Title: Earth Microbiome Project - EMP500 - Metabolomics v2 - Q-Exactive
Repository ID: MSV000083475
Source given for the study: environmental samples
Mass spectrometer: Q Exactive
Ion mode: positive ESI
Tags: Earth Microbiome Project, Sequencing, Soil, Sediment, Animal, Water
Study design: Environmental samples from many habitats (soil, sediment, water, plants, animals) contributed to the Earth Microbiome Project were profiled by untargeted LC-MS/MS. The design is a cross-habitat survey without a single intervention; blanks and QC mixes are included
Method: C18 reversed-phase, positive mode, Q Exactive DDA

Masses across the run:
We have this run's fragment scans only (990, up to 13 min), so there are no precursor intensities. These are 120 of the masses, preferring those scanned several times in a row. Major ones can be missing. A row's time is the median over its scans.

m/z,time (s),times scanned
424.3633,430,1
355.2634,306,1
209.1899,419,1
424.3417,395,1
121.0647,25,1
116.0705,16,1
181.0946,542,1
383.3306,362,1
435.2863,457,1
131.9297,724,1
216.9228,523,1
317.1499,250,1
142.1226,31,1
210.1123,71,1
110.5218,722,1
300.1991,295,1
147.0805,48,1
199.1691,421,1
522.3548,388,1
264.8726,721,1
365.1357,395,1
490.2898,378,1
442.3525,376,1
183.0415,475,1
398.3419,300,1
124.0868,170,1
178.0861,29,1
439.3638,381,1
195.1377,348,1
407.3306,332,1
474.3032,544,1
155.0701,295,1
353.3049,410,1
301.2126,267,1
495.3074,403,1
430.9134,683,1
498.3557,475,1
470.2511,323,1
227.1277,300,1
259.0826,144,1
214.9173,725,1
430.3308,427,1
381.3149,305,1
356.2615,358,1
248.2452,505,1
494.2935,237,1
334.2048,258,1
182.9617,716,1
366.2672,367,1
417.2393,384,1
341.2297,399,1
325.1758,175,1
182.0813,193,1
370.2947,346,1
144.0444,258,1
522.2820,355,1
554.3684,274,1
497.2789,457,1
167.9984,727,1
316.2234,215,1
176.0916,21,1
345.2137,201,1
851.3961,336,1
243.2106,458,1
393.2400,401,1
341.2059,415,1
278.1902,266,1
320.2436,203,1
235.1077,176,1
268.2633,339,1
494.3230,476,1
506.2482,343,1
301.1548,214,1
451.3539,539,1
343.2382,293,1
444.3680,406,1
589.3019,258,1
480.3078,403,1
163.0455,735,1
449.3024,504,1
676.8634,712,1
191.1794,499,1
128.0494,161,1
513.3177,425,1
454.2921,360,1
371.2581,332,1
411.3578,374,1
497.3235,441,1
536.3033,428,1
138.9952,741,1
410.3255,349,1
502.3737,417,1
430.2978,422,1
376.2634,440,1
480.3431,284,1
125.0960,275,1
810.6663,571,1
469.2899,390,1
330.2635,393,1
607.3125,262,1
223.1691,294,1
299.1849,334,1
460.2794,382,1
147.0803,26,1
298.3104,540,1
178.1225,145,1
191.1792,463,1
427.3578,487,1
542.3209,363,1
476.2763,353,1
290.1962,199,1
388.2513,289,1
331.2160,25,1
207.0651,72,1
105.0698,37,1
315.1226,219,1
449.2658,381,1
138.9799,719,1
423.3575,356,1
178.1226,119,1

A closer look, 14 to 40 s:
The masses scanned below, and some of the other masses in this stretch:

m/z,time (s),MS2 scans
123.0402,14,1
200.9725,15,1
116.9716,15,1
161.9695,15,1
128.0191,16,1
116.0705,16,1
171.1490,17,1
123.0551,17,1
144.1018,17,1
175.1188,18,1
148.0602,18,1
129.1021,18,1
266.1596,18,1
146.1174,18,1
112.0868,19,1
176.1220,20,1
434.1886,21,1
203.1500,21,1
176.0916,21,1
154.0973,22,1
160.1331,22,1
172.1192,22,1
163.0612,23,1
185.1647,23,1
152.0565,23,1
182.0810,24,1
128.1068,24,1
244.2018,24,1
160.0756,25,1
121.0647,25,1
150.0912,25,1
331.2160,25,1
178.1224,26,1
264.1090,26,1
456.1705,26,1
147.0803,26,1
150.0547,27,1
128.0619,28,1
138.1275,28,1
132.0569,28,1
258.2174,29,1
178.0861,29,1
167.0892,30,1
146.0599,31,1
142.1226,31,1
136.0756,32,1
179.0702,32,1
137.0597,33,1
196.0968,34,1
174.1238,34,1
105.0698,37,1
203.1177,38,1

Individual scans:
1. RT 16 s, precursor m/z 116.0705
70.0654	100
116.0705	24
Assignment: The ion is C5H10NO2+. Possibly formed in the source. Confidence 1.00.
Peak assignments:
- 116.0705 precursor
- 70.0654 C4H8N+

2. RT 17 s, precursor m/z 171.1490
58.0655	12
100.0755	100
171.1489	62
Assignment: The ion is C9H19N2O+. Confidence 0.99.
Peak assignments:
- 171.1489 precursor
- 100.0755 C5H10NO+
- 58.0655 C3H8N+

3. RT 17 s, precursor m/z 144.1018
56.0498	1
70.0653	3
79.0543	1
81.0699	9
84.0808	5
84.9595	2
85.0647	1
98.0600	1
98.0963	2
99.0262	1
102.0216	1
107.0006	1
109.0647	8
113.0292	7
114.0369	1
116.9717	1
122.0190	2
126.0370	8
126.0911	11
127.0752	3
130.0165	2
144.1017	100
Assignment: The ion is C7H14NO2+. Confidence 0.97.
Peak assignments:
- 144.1017 precursor
- 127.0752 C7H11O2+
- 126.0911 C7H12NO+
- 109.0647 C7H9O+
- 98.0963 C6H12N+
- 98.0600 C5H8NO+
- 85.0647 C5H9O+
- 84.0808 C5H10N+
- 81.0699 C6H9+
- 79.0543 C6H7+
- 70.0653 C4H8N+
- 56.0498 C3H6N+

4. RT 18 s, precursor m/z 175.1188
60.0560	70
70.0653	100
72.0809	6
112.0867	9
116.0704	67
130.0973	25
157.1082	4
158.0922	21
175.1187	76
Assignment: Arginine, C6H14N4O2, [M+H]+, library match (level 2). SMILES NC(N)=NCCCC(N)C(=O)O.
Peak assignments:
- 175.1187 precursor
- 158.0922 C6H12N3O2+
- 157.1082 C6H13N4O+
- 130.0973 C5H12N3O+
- 116.0704 C5H10NO2+
- 112.0867 C5H10N3+
- 72.0809 C4H10N+
- 70.0653 C4H8N+

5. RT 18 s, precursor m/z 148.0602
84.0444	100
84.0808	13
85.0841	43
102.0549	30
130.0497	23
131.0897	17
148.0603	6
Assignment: Best structure, with high confidence: glutamic acid, NC(CCC(=O)O)C(=O)O (C5H9NO4, [M+H]+). Confidence 0.90.
Peak assignments:
- 148.0603 precursor
- 130.0497 C5H8NO3+
- 102.0549 C4H8NO2+
- 84.0444 C4H6NO+
Chance of each structure for C5H9NO4 [M+H]+:
- glutamic acid, NC(CCC(=O)O)C(=O)O: 0.90
- not listed: 0.10

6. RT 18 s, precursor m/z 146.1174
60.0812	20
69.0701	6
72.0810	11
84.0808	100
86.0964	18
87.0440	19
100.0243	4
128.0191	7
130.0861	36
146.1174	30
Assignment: The ion is C7H16NO2+. Confidence 1.00.
Peak assignments:
- 146.1174 precursor
- 130.0861 C6H12NO2+
- 87.0440 C4H7O2+
- 86.0964 C5H12N+
- 84.0808 C5H10N+
- 72.0810 C4H10N+
- 69.0701 C5H9+
- 60.0812 C3H10N+
Chance of each structure for C7H16NO2 [M]+:
- Acetylcholine, CC(=O)OCC[N+](C)(C)C: 0.15
- 1-acetyloxyethyl(trimethyl)azanium, CC(=O)OC(C)[N+](C)(C)C: 0.06
- Deoxycarnitine, C[N+](C)(C)CCCC(=O)O: 0.05
- not listed: 0.74

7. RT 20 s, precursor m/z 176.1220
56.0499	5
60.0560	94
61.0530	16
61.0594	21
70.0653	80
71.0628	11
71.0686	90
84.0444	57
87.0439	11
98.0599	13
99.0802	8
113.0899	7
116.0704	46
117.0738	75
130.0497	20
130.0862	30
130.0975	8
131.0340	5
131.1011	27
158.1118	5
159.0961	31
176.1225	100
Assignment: Tentatively Arginine, NC(N)=NCCCC(N)C(=O)O (C6H14N4O2, [M+H]+). Confidence 0.65. Class: Carboxylic acids and derivatives. What was isolated is the M+1 isotope of that ion.

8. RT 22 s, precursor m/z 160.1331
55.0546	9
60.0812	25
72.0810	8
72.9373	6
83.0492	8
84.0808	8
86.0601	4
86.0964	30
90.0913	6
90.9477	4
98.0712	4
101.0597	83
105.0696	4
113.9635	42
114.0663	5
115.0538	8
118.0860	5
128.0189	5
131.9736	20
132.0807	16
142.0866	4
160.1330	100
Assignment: The ion is C8H18NO2+. Confidence 1.00.
Peak assignments:
- 160.1330 precursor
- 118.0860 C5H12NO2+
- 101.0597 C5H9O2+
- 90.0913 C4H12NO+
- 86.0964 C5H12N+
- 86.0601 C4H8NO+
- 84.0808 C5H10N+
- 83.0492 C5H7O+
- 72.0810 C4H10N+
- 60.0812 C3H10N+
- 55.0546 C4H7+

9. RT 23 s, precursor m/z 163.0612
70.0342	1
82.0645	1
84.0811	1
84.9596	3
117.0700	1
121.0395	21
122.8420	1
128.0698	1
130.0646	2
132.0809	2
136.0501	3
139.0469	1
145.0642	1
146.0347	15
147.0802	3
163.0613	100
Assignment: Likely formula C7H6N4O ([M+H]+, ion C7H7N4O+). Confidence 0.95.
Peak assignments:
- 163.0613 precursor
- 146.0347 C7H4N3O+
- 136.0501 C6H6N3O+
- 121.0395 C6H5N2O+
Chance of each structure for C7H6N4O [M+H]+:
- 2-amino-4aH-pyrido[2,3-d]pyrimidin-4-one, NC1=NC(=O)C2C=CC=NC2=N1: 0.15
- 2-amino-5-methylpyrrolo[2,3-d]pyrimidin-4-one, CC1=C2C(=O)N=C(N)N=C2N=C1: 0.08
- 2-amino-4aH-pyrido[3,4-d]pyrimidin-4-one, NC1=NC(=O)C2C=CN=CC2=N1: 0.06
- 2-amino-3H-pyrido[4,3-d]pyrimidin-4-one, Nc1nc2ccncc2c(=O)[nH]1: 0.04
- not listed: 0.67

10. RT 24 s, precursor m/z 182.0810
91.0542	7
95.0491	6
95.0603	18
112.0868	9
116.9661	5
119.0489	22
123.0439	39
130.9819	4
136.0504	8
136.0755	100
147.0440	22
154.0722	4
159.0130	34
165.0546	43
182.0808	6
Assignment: Tentative: Tyrosine (C9H11NO3, [M+H]+), NC(Cc1ccc(O)cc1)C(=O)O, or a close isomer.
Peak assignments:
- 182.0808 precursor
- 165.0546 C9H9O3+
- 147.0440 C9H7O2+
- 136.0755 C8H10NO+
- 123.0439 C7H7O2+
- 119.0489 C8H7O+
- 95.0491 C6H7O+
- 91.0542 C7H7+

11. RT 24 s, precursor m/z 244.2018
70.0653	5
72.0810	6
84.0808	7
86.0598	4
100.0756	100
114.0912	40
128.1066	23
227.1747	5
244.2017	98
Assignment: Likely formula C12H25N3O2 ([M+H]+, ion C12H26N3O2+). Confidence 0.97.
Peak assignments:
- 244.2017 precursor
- 227.1747 C12H23N2O2+
- 128.1066 C7H14NO+
- 114.0912 C6H12NO+
- 100.0756 C5H10NO+
- 86.0598 C4H8NO+
- 84.0808 C5H10N+
- 72.0810 C4H10N+
- 70.0653 C4H8N+
Chance of each structure for C12H25N3O2 [M+H]+:
- CCC(=O)NCCCCNCCCNC(C)=O (in silico): 0.17
- CCC(=O)NCCCNCCCCNC(C)=O (in silico): 0.04
- not listed: 0.79

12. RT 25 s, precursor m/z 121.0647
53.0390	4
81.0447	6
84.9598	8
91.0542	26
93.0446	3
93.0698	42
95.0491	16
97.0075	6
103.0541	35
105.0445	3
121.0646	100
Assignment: The ion is C8H9O+. Confidence 1.00.
Peak assignments:
- 121.0646 precursor
- 103.0541 C8H7+
- 95.0491 C6H7O+
- 93.0698 C7H9+
- 91.0542 C7H7+
- 53.0390 C4H5+

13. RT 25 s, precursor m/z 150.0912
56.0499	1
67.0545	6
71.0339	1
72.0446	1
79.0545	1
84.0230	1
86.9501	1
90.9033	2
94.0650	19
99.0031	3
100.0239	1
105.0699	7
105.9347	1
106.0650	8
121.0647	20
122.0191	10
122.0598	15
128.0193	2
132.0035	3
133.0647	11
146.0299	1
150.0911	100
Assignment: The ion is C9H12NO+. Confidence 1.00.
Peak assignments:
- 150.0911 precursor
- 133.0647 C9H9O+
- 122.0598 C7H8NO+
- 121.0647 C8H9O+
- 106.0650 C7H8N+
- 105.0699 C8H9+
- 94.0650 C6H8N+
- 79.0545 C6H7+
- 72.0446 C3H6NO+
- 67.0545 C5H7+
- 56.0499 C3H6N+

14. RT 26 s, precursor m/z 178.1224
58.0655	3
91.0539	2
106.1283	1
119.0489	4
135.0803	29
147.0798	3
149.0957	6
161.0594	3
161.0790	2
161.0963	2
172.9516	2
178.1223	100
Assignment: Likely formula C11H15NO ([M+H]+, ion C11H16NO+). Confidence 0.96.
Peak assignments:
- 178.1223 precursor
- 161.0963 C11H13O+
- 149.0957 C10H13O+
- 147.0798 C10H11O+
- 135.0803 C9H11O+
- 119.0489 C8H7O+
- 91.0539 C7H7+
- 58.0655 C3H8N+
Chance of each structure for C11H15NO [M+H]+:
- 6-methoxy-2-methyl-3,4-dihydro-1H-isoquinoline, COc1ccc2c(c1)CCN(C)C2: 0.11
- 7-methoxy-2-methyl-3,4-dihydro-1H-isoquinoline, COc1ccc2c(c1)CN(C)CC2: 0.10
- 8-methoxy-2-methyl-3,4-dihydro-1H-isoquinoline, COc1cccc2c1CN(C)CC2: 0.04
- 2,7-dimethyl-3,4-dihydro-1H-isoquinolin-6-ol, Cc1cc2c(cc1O)CCN(C)C2: 0.04
- 2,7-dimethyl-3,4-dihydro-1H-isoquinolin-8-ol, Cc1ccc2c(c1O)CN(C)CC2: 0.04
- not listed: 0.67

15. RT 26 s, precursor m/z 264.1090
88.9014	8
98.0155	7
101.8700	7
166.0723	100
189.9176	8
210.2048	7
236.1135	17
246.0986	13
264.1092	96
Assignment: Tentative composition C11H14N5O3+. Confidence 0.88.
Peak assignments:
- 264.1092 precursor
- 246.0986 C11H12N5O2+
- 236.1135 C10H14N5O2+
- 166.0723 C6H8N5O+

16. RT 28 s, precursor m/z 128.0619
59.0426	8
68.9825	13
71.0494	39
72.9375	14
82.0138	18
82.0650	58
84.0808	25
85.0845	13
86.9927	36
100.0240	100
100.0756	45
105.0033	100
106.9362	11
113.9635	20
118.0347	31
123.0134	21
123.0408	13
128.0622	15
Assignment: No annotation.

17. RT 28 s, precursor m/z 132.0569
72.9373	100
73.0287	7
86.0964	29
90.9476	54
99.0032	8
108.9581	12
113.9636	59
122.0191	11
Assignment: Unknown.

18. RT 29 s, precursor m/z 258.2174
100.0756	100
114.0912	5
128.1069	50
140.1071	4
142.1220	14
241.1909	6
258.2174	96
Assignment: Likely formula C13H27N3O2 ([M+H]+, ion C13H28N3O2+). Confidence 0.86.
Peak assignments:
- 258.2174 precursor
- 241.1909 C13H25N2O2+
- 142.1220 C8H16NO+
- 140.1071 C8H14NO+
- 128.1069 C7H14NO+
- 114.0912 C6H12NO+
- 100.0756 C5H10NO+
Chance of each structure for C13H27N3O2 [M+H]+:
- CCCC(=O)NCCCCNCCCNC(C)=O (in silico): 0.12
- CCCC(=O)NCCCNCCCCNC(C)=O (in silico): 0.07
- not listed: 0.81

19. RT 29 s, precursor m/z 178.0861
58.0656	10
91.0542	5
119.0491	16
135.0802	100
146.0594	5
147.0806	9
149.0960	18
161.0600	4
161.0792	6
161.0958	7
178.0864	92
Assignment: The ion is C10H12NO2+. Confidence 0.98.
Peak assignments:
- 178.0864 precursor
- 161.0600 C10H9O2+
- 146.0594 C9H8NO+
- 135.0802 C9H11O+
- 119.0491 C8H7O+
- 91.0542 C7H7+
- 58.0656 C3H8N+

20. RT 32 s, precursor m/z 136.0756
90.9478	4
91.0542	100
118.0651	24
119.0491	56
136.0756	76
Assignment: The ion is C8H10NO+. Possibly formed in the source. Confidence 1.00.
Peak assignments:
- 136.0756 precursor
- 119.0491 C8H7O+
- 118.0651 C8H8N+
- 91.0542 C7H7+

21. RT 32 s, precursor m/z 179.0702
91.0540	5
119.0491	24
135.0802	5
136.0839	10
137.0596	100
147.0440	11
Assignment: The ion is C10H11O3+. Confidence 1.00.
Peak assignments:
- 147.0440 C9H7O2+
- 137.0596 C8H9O2+
- 135.0802 C9H11O+
- 119.0491 C8H7O+
- 91.0540 C7H7+

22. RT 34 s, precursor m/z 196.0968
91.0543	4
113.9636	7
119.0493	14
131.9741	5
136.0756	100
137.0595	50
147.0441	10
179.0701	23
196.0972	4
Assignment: Level 2: Tyrosine methyl ester | C10H13NO3 | [M+H]+ | COC(=O)C(N)Cc1ccc(O)cc1.
Peak assignments:
- 196.0972 precursor
- 179.0701 C10H11O3+
- 147.0441 C9H7O2+
- 137.0595 C8H9O2+
- 136.0756 C8H10NO+ tyrosine immonium
- 119.0493 C8H7O+
- 91.0543 C7H7+ benzyl/tropylium

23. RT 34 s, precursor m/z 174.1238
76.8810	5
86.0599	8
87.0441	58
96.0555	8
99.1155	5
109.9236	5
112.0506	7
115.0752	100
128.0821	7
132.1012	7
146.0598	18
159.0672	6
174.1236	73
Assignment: Likely formula C7H15N3O2 ([M+H]+, ion C7H16N3O2+). Confidence 0.97. Class: Carboxylic acids and derivatives.
Peak assignments:
- 174.1236 precursor
- 132.1012 C6H14NO2+
- 128.0821 C5H10N3O+
- 115.0752 C6H11O2+
- 112.0506 C4H6N3O+
- 96.0555 C4H6N3+
- 87.0441 C4H7O2+
- 86.0599 C4H8NO+
Chance of each structure for C7H15N3O2 [M+H]+:
- ethyl 4-(diaminomethylideneamino)butanoate, CCOC(=O)CCCNC(=N)N (in silico): 0.17
- not listed: 0.83

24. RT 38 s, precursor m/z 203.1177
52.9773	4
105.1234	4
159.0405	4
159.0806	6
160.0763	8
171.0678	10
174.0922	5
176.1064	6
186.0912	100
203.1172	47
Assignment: The ion is C12H15N2O+. Confidence 0.99.
Peak assignments:
- 203.1172 precursor
- 186.0912 C12H12NO+
- 176.1064 C11H14NO+
- 174.0922 C11H12NO+
- 171.0678 C11H9NO+•
- 160.0763 C10H10NO+
- 159.0806 C11H11O+

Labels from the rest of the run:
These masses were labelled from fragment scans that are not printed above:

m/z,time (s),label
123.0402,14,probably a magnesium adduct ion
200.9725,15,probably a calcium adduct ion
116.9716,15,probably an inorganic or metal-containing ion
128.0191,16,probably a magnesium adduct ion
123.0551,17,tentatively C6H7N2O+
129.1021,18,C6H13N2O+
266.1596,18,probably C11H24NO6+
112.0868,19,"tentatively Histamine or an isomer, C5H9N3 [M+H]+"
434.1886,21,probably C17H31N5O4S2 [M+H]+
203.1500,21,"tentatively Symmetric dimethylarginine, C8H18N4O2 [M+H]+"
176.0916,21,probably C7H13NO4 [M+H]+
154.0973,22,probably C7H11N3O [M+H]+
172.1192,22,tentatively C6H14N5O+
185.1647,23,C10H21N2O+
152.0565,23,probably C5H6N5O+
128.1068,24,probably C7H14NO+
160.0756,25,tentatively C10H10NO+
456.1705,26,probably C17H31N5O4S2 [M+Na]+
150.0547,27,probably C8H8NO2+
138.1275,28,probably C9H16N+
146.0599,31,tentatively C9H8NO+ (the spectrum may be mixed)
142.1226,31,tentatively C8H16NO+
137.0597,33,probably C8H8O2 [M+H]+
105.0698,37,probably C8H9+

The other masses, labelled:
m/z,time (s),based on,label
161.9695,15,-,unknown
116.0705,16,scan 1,C5H10NO2+
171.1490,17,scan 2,C9H19N2O+
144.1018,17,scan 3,C7H14NO2+
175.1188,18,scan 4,"putatively Arginine, C6H14N4O2 [M+H]+"
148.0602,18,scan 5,"glutamic acid, C5H9NO4 [M+H]+"
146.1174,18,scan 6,C7H16NO2+
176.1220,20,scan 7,perhaps an isotope peak of C6H15N4O2+
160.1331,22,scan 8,C8H18NO2+
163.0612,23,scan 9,probably C7H6N4O [M+H]+
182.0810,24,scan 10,"tentatively Tyrosine or an isomer, C9H11NO3 [M+H]+"
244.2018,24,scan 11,probably C12H25N3O2 [M+H]+
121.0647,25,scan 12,C8H9O+
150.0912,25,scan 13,C9H12NO+
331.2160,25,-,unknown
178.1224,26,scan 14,probably C11H15NO [M+H]+
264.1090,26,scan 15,tentatively C11H14N5O3+
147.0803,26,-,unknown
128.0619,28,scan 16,unknown
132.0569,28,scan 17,unknown
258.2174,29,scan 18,probably C13H27N3O2 [M+H]+
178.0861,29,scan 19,C10H12NO2+
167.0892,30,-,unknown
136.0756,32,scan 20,C8H10NO+
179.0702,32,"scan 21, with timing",probably [M+H-NH3]+ of the molecule that gives 196.0968 (putatively Tyrosine methyl ester)
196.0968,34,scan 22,"putatively Tyrosine methyl ester, C10H13NO3 [M+H]+"
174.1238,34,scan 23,probably C7H15N3O2 [M+H]+
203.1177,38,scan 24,C12H15N2O+

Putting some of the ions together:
- At 34 s, 2 masses probably come from one molecule, putatively Tyrosine methyl ester (C10H13NO3): 196.0968 [M+H]+ and 179.0702 [M+H-NH3]+.